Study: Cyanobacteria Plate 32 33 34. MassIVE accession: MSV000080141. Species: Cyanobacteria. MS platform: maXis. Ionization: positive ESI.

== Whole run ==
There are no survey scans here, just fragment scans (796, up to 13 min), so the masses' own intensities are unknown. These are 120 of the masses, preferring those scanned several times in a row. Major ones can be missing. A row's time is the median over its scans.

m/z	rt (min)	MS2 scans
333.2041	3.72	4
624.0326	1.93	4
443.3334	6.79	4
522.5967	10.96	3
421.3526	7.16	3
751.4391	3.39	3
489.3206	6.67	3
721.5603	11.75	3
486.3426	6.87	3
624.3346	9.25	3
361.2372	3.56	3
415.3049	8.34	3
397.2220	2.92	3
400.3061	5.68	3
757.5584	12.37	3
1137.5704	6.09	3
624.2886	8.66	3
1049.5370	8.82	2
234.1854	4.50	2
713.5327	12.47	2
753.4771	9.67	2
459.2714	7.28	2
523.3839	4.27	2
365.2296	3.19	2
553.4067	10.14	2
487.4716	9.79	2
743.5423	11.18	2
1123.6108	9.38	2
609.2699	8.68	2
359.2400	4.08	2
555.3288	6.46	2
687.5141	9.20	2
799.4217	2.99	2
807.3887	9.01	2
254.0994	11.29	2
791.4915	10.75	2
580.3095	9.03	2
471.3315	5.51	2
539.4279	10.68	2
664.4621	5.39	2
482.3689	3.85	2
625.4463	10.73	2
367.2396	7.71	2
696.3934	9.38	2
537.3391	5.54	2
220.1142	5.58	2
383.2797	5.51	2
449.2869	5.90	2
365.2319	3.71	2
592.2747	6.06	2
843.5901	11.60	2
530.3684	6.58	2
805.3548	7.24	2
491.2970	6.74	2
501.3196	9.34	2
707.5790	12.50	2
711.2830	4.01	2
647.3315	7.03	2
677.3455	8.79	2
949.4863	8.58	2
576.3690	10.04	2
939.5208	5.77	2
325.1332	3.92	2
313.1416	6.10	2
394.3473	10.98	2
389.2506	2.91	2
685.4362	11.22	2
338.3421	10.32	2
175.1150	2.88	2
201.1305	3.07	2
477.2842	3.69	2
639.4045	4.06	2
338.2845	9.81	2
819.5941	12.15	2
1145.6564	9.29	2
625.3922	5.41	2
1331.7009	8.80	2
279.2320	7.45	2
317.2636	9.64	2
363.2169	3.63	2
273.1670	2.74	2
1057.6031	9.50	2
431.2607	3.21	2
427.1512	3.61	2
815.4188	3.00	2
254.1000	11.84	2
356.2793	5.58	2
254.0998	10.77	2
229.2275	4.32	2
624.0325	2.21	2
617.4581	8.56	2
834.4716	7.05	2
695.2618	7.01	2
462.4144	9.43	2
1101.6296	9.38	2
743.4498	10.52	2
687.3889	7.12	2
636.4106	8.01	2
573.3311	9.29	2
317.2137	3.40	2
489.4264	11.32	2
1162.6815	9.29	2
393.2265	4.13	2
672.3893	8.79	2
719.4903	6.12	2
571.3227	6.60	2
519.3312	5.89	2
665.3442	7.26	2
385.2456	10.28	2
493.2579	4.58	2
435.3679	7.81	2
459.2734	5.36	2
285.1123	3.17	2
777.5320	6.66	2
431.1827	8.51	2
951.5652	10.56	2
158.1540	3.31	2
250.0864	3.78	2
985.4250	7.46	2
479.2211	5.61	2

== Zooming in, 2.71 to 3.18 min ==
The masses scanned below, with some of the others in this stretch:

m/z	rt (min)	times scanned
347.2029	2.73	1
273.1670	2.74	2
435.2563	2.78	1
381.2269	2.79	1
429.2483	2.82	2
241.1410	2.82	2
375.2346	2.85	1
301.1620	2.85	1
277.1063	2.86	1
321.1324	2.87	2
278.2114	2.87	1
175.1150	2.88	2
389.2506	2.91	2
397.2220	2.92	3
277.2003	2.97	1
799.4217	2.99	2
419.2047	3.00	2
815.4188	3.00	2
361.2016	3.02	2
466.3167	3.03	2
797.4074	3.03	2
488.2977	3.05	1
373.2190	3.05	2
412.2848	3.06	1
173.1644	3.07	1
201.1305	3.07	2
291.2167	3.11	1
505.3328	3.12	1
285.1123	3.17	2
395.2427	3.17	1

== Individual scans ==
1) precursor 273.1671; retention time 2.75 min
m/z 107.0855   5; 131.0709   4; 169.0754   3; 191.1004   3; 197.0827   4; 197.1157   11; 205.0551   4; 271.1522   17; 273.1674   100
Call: Fragments with one fitting formula: 107.0855 C8H11+. No confident formula. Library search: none.

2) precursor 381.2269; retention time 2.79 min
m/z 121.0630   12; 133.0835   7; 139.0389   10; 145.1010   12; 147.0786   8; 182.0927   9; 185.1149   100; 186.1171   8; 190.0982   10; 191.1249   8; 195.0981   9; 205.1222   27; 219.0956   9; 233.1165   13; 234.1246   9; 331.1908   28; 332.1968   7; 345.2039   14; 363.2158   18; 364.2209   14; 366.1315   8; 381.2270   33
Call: Tentative composition C21H33O6+. This scan alone may not settle the call.

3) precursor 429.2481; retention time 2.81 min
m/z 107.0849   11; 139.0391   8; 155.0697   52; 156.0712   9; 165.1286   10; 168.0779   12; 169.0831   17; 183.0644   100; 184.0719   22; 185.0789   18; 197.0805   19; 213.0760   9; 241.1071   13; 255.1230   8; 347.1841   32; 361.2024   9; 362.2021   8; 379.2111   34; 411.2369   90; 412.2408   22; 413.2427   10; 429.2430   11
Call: Likely formula C22H36O8 ([M+H]+, ion C22H37O8+). Estimated probability 0.82.
Peak assignments: 107.0849: C8H11+; 139.0391: C7H7O3+; 155.0697: C8H11O3+; 168.0779: C9H12O3+•; 183.0644: C9H11O4+; 197.0805: C10H13O4+; 213.0760: C10H13O5+; 241.1071: C12H17O5+ (loss of C10H20O3); 255.1230: C13H19O5+ (loss of C9H18O3); 347.1841: C20H27O5+; 361.2024: C21H29O5+; 379.2111: C21H31O6+; 411.2369: C22H35O7+ (loss of H2O); 429.2430: precursor

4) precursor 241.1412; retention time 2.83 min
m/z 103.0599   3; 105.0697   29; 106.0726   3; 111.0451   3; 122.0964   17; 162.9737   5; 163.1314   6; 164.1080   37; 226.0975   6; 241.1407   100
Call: Fragments with one fitting formula: 164.1080 C10H14NO+, 122.0964 C8H12N+. No confident formula. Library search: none.

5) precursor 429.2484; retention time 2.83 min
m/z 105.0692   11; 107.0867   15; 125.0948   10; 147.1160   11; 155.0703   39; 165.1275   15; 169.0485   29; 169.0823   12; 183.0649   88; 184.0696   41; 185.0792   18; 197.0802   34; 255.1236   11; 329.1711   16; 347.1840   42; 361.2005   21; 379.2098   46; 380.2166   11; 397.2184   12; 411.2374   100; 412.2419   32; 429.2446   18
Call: Losses from the precursor: H2O to 411.2374. Fragments with one fitting formula: 147.1160 C11H15+, 105.0692 C8H9+. No confident formula. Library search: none.

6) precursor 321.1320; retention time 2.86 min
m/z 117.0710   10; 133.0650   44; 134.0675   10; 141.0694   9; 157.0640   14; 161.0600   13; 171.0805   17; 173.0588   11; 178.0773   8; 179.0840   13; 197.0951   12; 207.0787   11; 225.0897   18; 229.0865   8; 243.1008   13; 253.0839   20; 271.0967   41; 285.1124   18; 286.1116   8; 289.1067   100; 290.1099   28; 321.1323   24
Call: Likely formula C17H20O6 ([M+H]+, ion C17H21O6+). Estimated probability 0.92.
Peak assignments: 133.0650: C9H9O+ (loss of C8H12O5); 141.0694: C11H9+ (loss of C6H12O6); 157.0640: C11H9O+ (loss of C6H12O5); 161.0600: C10H9O2+ (loss of C7H12O4); 171.0805: C12H11O+ (loss of C5H10O5); 173.0588: C11H9O2+ (loss of C6H12O4); 197.0951: C14H13O+ (loss of C3H8O5); 225.0897: C15H13O2+; 229.0865: C14H13O3+ (loss of C3H8O3); 243.1008: C15H15O3+ (loss of C2H6O3); 271.0967: C16H15O4+; 285.1124: C17H17O4+ (loss of 2 H2O); 289.1067: C16H17O5+ (loss of CH4O); 321.1323: precursor

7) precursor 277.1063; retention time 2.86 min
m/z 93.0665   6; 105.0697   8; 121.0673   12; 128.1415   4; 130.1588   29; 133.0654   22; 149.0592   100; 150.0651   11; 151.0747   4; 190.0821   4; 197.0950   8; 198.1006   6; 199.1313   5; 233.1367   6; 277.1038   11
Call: Fragments with one fitting formula: 105.0697 C8H9+. No confident formula. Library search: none.

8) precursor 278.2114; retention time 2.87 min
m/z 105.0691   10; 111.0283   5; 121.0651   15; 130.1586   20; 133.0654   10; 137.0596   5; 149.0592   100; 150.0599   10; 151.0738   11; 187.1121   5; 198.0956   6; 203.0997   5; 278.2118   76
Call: Likely formula C17H27NO2 ([M+H]+, ion C17H28NO2+). Estimated probability 0.86.
Peak assignments: 105.0691: C8H9+ (loss of C9H19NO2); 121.0651: C8H9O+ (loss of C9H19NO); 130.1586: C8H20N+ (loss of C9H8O2); 133.0654: C9H9O+ (loss of C8H19NO); 137.0596: C8H9O2+ (loss of C9H19N); 149.0592: C9H9O2+ (loss of C8H19N); 278.2118: precursor

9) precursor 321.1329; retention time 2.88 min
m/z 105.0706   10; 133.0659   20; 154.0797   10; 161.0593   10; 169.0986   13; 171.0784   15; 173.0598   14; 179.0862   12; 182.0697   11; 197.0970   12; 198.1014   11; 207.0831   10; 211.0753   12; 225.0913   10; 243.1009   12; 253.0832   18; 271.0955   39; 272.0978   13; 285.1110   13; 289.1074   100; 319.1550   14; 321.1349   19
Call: Likely formula C17H20O6 ([M+H]+, ion C17H21O6+). Estimated probability 0.71.
Peak assignments: 105.0706: C8H9+; 161.0593: C10H9O2+ (loss of C7H12O4); 173.0598: C11H9O2+ (loss of C6H12O4); 179.0862: C14H11+; 197.0970: C14H13O+ (loss of C3H8O5); 211.0753: C14H11O2+; 225.0913: C15H13O2+; 243.1009: C15H15O3+ (loss of C2H6O3); 271.0955: C16H15O4+; 285.1110: C17H17O4+ (loss of 2 H2O); 289.1074: C16H17O5+ (loss of CH4O); 321.1349: precursor

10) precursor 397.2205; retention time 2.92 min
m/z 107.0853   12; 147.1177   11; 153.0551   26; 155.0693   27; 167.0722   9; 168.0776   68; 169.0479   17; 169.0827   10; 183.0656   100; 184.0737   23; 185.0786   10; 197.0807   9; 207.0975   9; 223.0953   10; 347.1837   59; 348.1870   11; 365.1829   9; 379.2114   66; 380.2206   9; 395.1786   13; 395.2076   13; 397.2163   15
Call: Tentative composition C21H33O7+. This scan alone may not settle the call. Estimated probability 0.74.
Peak assignments: 107.0853: C8H11+; 147.1177: C11H15+; 153.0551: C8H9O3+; 155.0693: C8H11O3+; 168.0776: C9H12O3+•; 183.0656: C9H11O4+; 197.0807: C10H13O4+; 223.0953: C12H15O4+ (loss of C9H18O3); 347.1837: C20H27O5+; 379.2114: C21H31O6+ (loss of H2O)

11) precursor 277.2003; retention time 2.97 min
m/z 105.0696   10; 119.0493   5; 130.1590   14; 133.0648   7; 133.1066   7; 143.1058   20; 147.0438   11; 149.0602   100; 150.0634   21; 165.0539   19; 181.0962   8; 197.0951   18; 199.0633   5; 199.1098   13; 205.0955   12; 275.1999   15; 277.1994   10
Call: Fragments with one fitting formula: 130.1590 C8H20N+. No confident formula. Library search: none.

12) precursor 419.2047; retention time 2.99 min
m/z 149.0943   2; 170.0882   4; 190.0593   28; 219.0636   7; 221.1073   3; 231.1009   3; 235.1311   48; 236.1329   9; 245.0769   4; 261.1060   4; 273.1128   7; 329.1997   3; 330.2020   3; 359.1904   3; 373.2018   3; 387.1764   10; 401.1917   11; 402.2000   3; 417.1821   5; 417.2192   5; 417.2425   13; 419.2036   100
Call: Tentative composition C21H32NaO7+. Another ion of the same compound would help confirm this. Estimated probability 0.78.
Peak assignments: 149.0943: C8H14NaO+; 190.0593: C9H11NaO3+•; 231.1009: C14H15O3+; 235.1311: C12H20NaO3+ (loss of C9H12O4); 245.0769: C12H14NaO4+ (loss of C9H18O3); 387.1764: C20H28NaO6+ (loss of CH4O); 401.1917: C21H30NaO6+ (loss of H2O); 419.2036: precursor

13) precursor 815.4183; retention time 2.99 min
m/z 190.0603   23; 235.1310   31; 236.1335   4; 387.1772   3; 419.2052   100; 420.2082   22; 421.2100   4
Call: Likely formula C21H32O7 ([2M+Na]+, ion C42H64NaO14+). Another ion of the same compound would help confirm this. Estimated probability 0.74.
Peak assignments: 190.0603: C9H11NaO3+•; 235.1310: C12H20NaO3+

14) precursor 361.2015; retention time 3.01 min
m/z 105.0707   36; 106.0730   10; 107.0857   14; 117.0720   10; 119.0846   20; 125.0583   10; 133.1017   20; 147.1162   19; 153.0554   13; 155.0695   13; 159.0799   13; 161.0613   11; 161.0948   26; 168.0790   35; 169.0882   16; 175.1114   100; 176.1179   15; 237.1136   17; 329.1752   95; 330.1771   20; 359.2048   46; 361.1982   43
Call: Appears at about the same time as scan 13, and the two masses fit one molecule, C21H32O7, as [2M+Na]+ there and [M+H-2H2O]+ here. So this ion is probably C21H29O5+.
Peak assignments: 105.0707: C8H9+; 107.0857: C8H11+; 119.0846: C9H11+; 133.1017: C10H13+; 147.1162: C11H15+; 153.0554: C8H9O3+; 155.0695: C8H11O3+; 159.0799: C11H11O+; 168.0790: C9H12O3+•; 175.1114: C12H15O+ (loss of C9H14O4); 237.1136: C13H17O4+ (loss of C8H12O); 329.1752: C20H25O4+ (loss of CH4O); 361.1982: precursor

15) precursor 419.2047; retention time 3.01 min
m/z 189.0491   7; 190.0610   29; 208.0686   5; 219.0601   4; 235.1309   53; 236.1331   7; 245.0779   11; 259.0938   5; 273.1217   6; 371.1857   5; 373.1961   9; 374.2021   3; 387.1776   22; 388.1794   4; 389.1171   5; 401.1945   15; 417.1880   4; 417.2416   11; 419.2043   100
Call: Appears at about the same time as scan 13, and together they fit one molecule, C21H32O7, as [2M+Na]+ there and [M+Na]+ here. The ion is then C21H32NaO7+.
Peak assignments: 190.0610: C9H11NaO3+•; 235.1309: C12H20NaO3+ (loss of C9H12O4); 245.0779: C12H14NaO4+ (loss of C9H18O3); 259.0938: C13H16NaO4+ (loss of C8H16O3); 373.1961: C20H30NaO5+ (loss of CH2O2); 387.1776: C20H28NaO6+ (loss of CH4O); 401.1945: C21H30NaO6+ (loss of H2O); 419.2043: precursor

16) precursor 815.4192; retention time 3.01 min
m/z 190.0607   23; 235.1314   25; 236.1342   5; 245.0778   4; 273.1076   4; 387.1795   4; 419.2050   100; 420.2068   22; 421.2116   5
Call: Tentative composition C42H64NaO14+. Another ion of the same compound would help confirm this. Estimated probability 0.70.
Peak assignments: 190.0607: C9H11NaO3+•; 245.0778: C12H14NaO4+

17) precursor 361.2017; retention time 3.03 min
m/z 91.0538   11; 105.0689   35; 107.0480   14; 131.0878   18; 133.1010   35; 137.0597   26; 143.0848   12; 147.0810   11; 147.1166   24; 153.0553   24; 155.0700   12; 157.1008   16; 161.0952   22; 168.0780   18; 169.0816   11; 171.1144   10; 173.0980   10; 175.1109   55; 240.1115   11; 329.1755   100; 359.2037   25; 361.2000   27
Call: Appears at about the same time as scan 13, and together they fit one molecule, C21H32O7, as [2M+Na]+ there and [M+H-2H2O]+ here. The ion is then C21H29O5+.
Peak assignments: 91.0538: C7H7+; 105.0689: C8H9+; 107.0480: C7H7O+; 133.1010: C10H13+; 137.0597: C8H9O2+; 143.0848: C11H11+; 147.0810: C10H11O+; 147.1166: C11H15+; 153.0553: C8H9O3+; 155.0700: C8H11O3+; 157.1008: C12H13+; 161.0952: C11H13O+; 168.0780: C9H12O3+•; 175.1109: C12H15O+ (loss of C9H14O4); 329.1755: C20H25O4+ (loss of CH4O); 361.2000: precursor

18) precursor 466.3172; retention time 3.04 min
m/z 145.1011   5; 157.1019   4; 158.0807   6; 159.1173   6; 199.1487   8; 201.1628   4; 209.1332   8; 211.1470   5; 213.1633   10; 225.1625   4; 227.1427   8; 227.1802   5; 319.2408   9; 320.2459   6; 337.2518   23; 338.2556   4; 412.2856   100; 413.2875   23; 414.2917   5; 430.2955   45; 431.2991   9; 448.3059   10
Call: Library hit: glycocholic acid; C26H43NO6; [M+H]+; CC(CCC(=O)NCC(=O)O)C1CCC2C3C(O)CC4CC(O)CCC4(C)C3CC(O)C12C. Compound class: Lipids and lipid-like molecules / Steroids and steroid derivatives.
Peak assignments: 157.1019: C12H13+; 158.0807: C7H12NO3+; 159.1173: C12H15+; 199.1487: C15H19+; 201.1628: C15H21+; 209.1332: C16H17+; 211.1470: C16H19+; 213.1633: C16H21+; 225.1625: C17H21+; 227.1427: C16H19O+; 227.1802: C17H23+; 319.2408: C24H31+; 337.2518: C24H33O+; 412.2856: C26H38NO3+ (loss of 3 H2O); 430.2955: C26H40NO4+ (loss of 2 H2O); 448.3059: C26H42NO5+ (loss of H2O)

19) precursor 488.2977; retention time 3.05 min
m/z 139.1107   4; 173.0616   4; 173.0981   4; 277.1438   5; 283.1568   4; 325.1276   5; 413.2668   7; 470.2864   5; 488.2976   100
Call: Elutes with scan 18, and the two masses fit one molecule, C26H43NO6, as [M+H]+ there and [M+Na]+ here. The ion is then C26H43NNaO6+.
Peak assignments: 139.1107: C9H15O+; 277.1438: C16H21O4+; 413.2668: C24H38NaO4+ (loss of C2H5NO2); 470.2864: C26H41NNaO5+ (loss of H2O); 488.2976: precursor
Possible structures for C26H43NO6 [M+Na]+ (probability): 27% glycocholic acid, CC(CCC(=O)NCC(=O)O)C1CCC2C3C(O)CC4CC(O)CCC4(C)C3CC(O)C12C; 7% CC(CCC(=O)NCC(=O)O)C1CCC2C3CC(O)C4CC(O)CCC4(C)C3CC(O)C12C; 4% glycohyocholic acid, CC(CCC(=O)NCC(=O)O)C1CCC2C3C(O)C(O)C4CC(O)CCC4(C)C3CCC12C; 3% CC(CCC(=O)NCC(=O)O)C1CCC2C3(O)CCC4CC(O)CCC4(C)C3CC(O)C12C; 59% other

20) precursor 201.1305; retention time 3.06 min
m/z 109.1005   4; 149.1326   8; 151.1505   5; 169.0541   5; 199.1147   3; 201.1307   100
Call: Tentative composition C11H21OS+. This scan alone may not settle the call.

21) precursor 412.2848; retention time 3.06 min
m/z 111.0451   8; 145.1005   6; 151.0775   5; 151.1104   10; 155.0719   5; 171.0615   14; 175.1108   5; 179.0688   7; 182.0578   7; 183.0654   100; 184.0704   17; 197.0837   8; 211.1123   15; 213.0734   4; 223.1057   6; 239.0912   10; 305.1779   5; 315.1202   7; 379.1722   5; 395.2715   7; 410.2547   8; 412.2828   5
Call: Tentative composition C26H38NO3+. This scan alone may not settle the call. Much of the strong signal is not assigned to this ion.

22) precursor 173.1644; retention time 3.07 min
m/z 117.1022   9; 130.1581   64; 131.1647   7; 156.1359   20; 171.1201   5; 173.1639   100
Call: Likely formula C9H20N2O ([M+H]+, ion C9H21N2O+). Estimated probability 0.98. Likely class: Organic carbonic acids and derivatives.
Peak assignments: 117.1022: C5H13N2O+ (loss of C4H8); 130.1581: C8H20N+ (loss of HNCO); 173.1639: precursor
Possible structures for C9H20N2O [M+H]+ (probability): 46% 1,1-dibutylurea, CCCCN(CCCC)C(N)=O; 54% other

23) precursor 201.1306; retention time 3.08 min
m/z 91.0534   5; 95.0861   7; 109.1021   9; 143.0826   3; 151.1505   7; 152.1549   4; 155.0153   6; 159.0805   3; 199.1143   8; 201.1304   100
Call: Tentative composition C11H21OS+.

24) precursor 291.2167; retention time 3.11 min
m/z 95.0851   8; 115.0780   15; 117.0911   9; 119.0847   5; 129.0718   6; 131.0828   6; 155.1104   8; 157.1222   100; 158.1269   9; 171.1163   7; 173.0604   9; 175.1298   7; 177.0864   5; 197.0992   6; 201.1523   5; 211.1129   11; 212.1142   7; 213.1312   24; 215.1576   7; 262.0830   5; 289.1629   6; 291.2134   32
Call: Likely formula C15H30O5 ([M+H]+, ion C15H31O5+). This scan alone may not settle the call. Estimated probability 0.81.
Peak assignments: 95.0851: C7H11+; 117.0911: C6H13O2+ (loss of C9H18O3); 119.0847: C9H11+; 157.1222: C9H17O2+ (loss of C6H14O3); 291.2134: precursor

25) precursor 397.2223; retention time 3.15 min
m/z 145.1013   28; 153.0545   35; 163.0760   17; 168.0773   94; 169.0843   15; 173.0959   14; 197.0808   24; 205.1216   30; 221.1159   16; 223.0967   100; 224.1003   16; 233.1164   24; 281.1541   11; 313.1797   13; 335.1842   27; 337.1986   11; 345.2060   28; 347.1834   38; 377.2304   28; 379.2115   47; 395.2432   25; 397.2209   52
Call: Elutes with scan 13, and together they fit one molecule, C21H32O7, as [2M+Na]+ there and [M+H]+ here. So this ion is probably C21H33O7+.
Peak assignments: 145.1013: C11H13+; 153.0545: C8H9O3+; 163.0760: C10H11O2+; 168.0773: C9H12O3+•; 173.0959: C12H13O+; 197.0808: C10H13O4+; 205.1216: C13H17O2+ (loss of C8H16O5); 221.1159: C13H17O3+ (loss of C8H16O4); 223.0967: C12H15O4+ (loss of C9H18O3); 233.1164: C14H17O3+ (loss of C7H16O4); 281.1541: C19H21O2+; 313.1797: C20H25O3+; 335.1842: C19H27O5+ (loss of C2H6O2); 337.1986: C19H29O5+ (loss of C2H4O2); 347.1834: C20H27O5+; 379.2115: C21H31O6+ (loss of H2O); 397.2209: precursor

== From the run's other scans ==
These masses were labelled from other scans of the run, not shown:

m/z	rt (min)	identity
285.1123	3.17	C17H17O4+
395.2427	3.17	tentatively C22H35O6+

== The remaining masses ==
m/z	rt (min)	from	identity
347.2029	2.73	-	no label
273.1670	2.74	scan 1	no label
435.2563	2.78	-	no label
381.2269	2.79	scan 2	tentatively C21H33O6+
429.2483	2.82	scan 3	probably C22H36O8 [M+H]+
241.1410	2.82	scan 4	no label
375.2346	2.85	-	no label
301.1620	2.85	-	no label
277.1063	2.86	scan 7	no label
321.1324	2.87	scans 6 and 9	probably C17H20O6 [M+H]+
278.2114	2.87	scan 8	probably C17H27NO2 [M+H]+
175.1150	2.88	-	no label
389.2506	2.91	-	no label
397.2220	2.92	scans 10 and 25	probably C21H32O7 [M+H]+
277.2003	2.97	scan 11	no label
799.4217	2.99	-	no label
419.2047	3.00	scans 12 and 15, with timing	probably [M+Na]+ of the molecule that gives 397.2220 (C21H32O7)
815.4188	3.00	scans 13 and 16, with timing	probably [2M+Na]+ of the molecule that gives 397.2220 (C21H32O7)
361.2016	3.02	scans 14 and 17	probably C21H28O5 [M+H]+
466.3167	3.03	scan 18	putatively glycocholic acid, C26H43NO6 [M+H]+
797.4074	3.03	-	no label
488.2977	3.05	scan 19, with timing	probably [M+Na]+ of the molecule that gives 466.3167 (putatively glycocholic acid)
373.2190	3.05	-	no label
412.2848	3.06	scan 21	tentatively C26H38NO3+ (the spectrum may be mixed)
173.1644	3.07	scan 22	probably C9H20N2O [M+H]+
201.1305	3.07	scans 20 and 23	tentatively C11H21OS+
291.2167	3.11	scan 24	probably C15H30O5 [M+H]+
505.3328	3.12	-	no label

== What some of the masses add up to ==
- At 2.92 min, 3 masses probably come from one molecule, C21H32O7: 397.2220 [M+H]+, 419.2047 [M+Na]+ and 815.4188 [2M+Na]+.
- At 3.03 min, 2 masses probably come from one molecule, putatively glycocholic acid (C26H43NO6): 466.3167 [M+H]+ and 488.2977 [M+Na]+.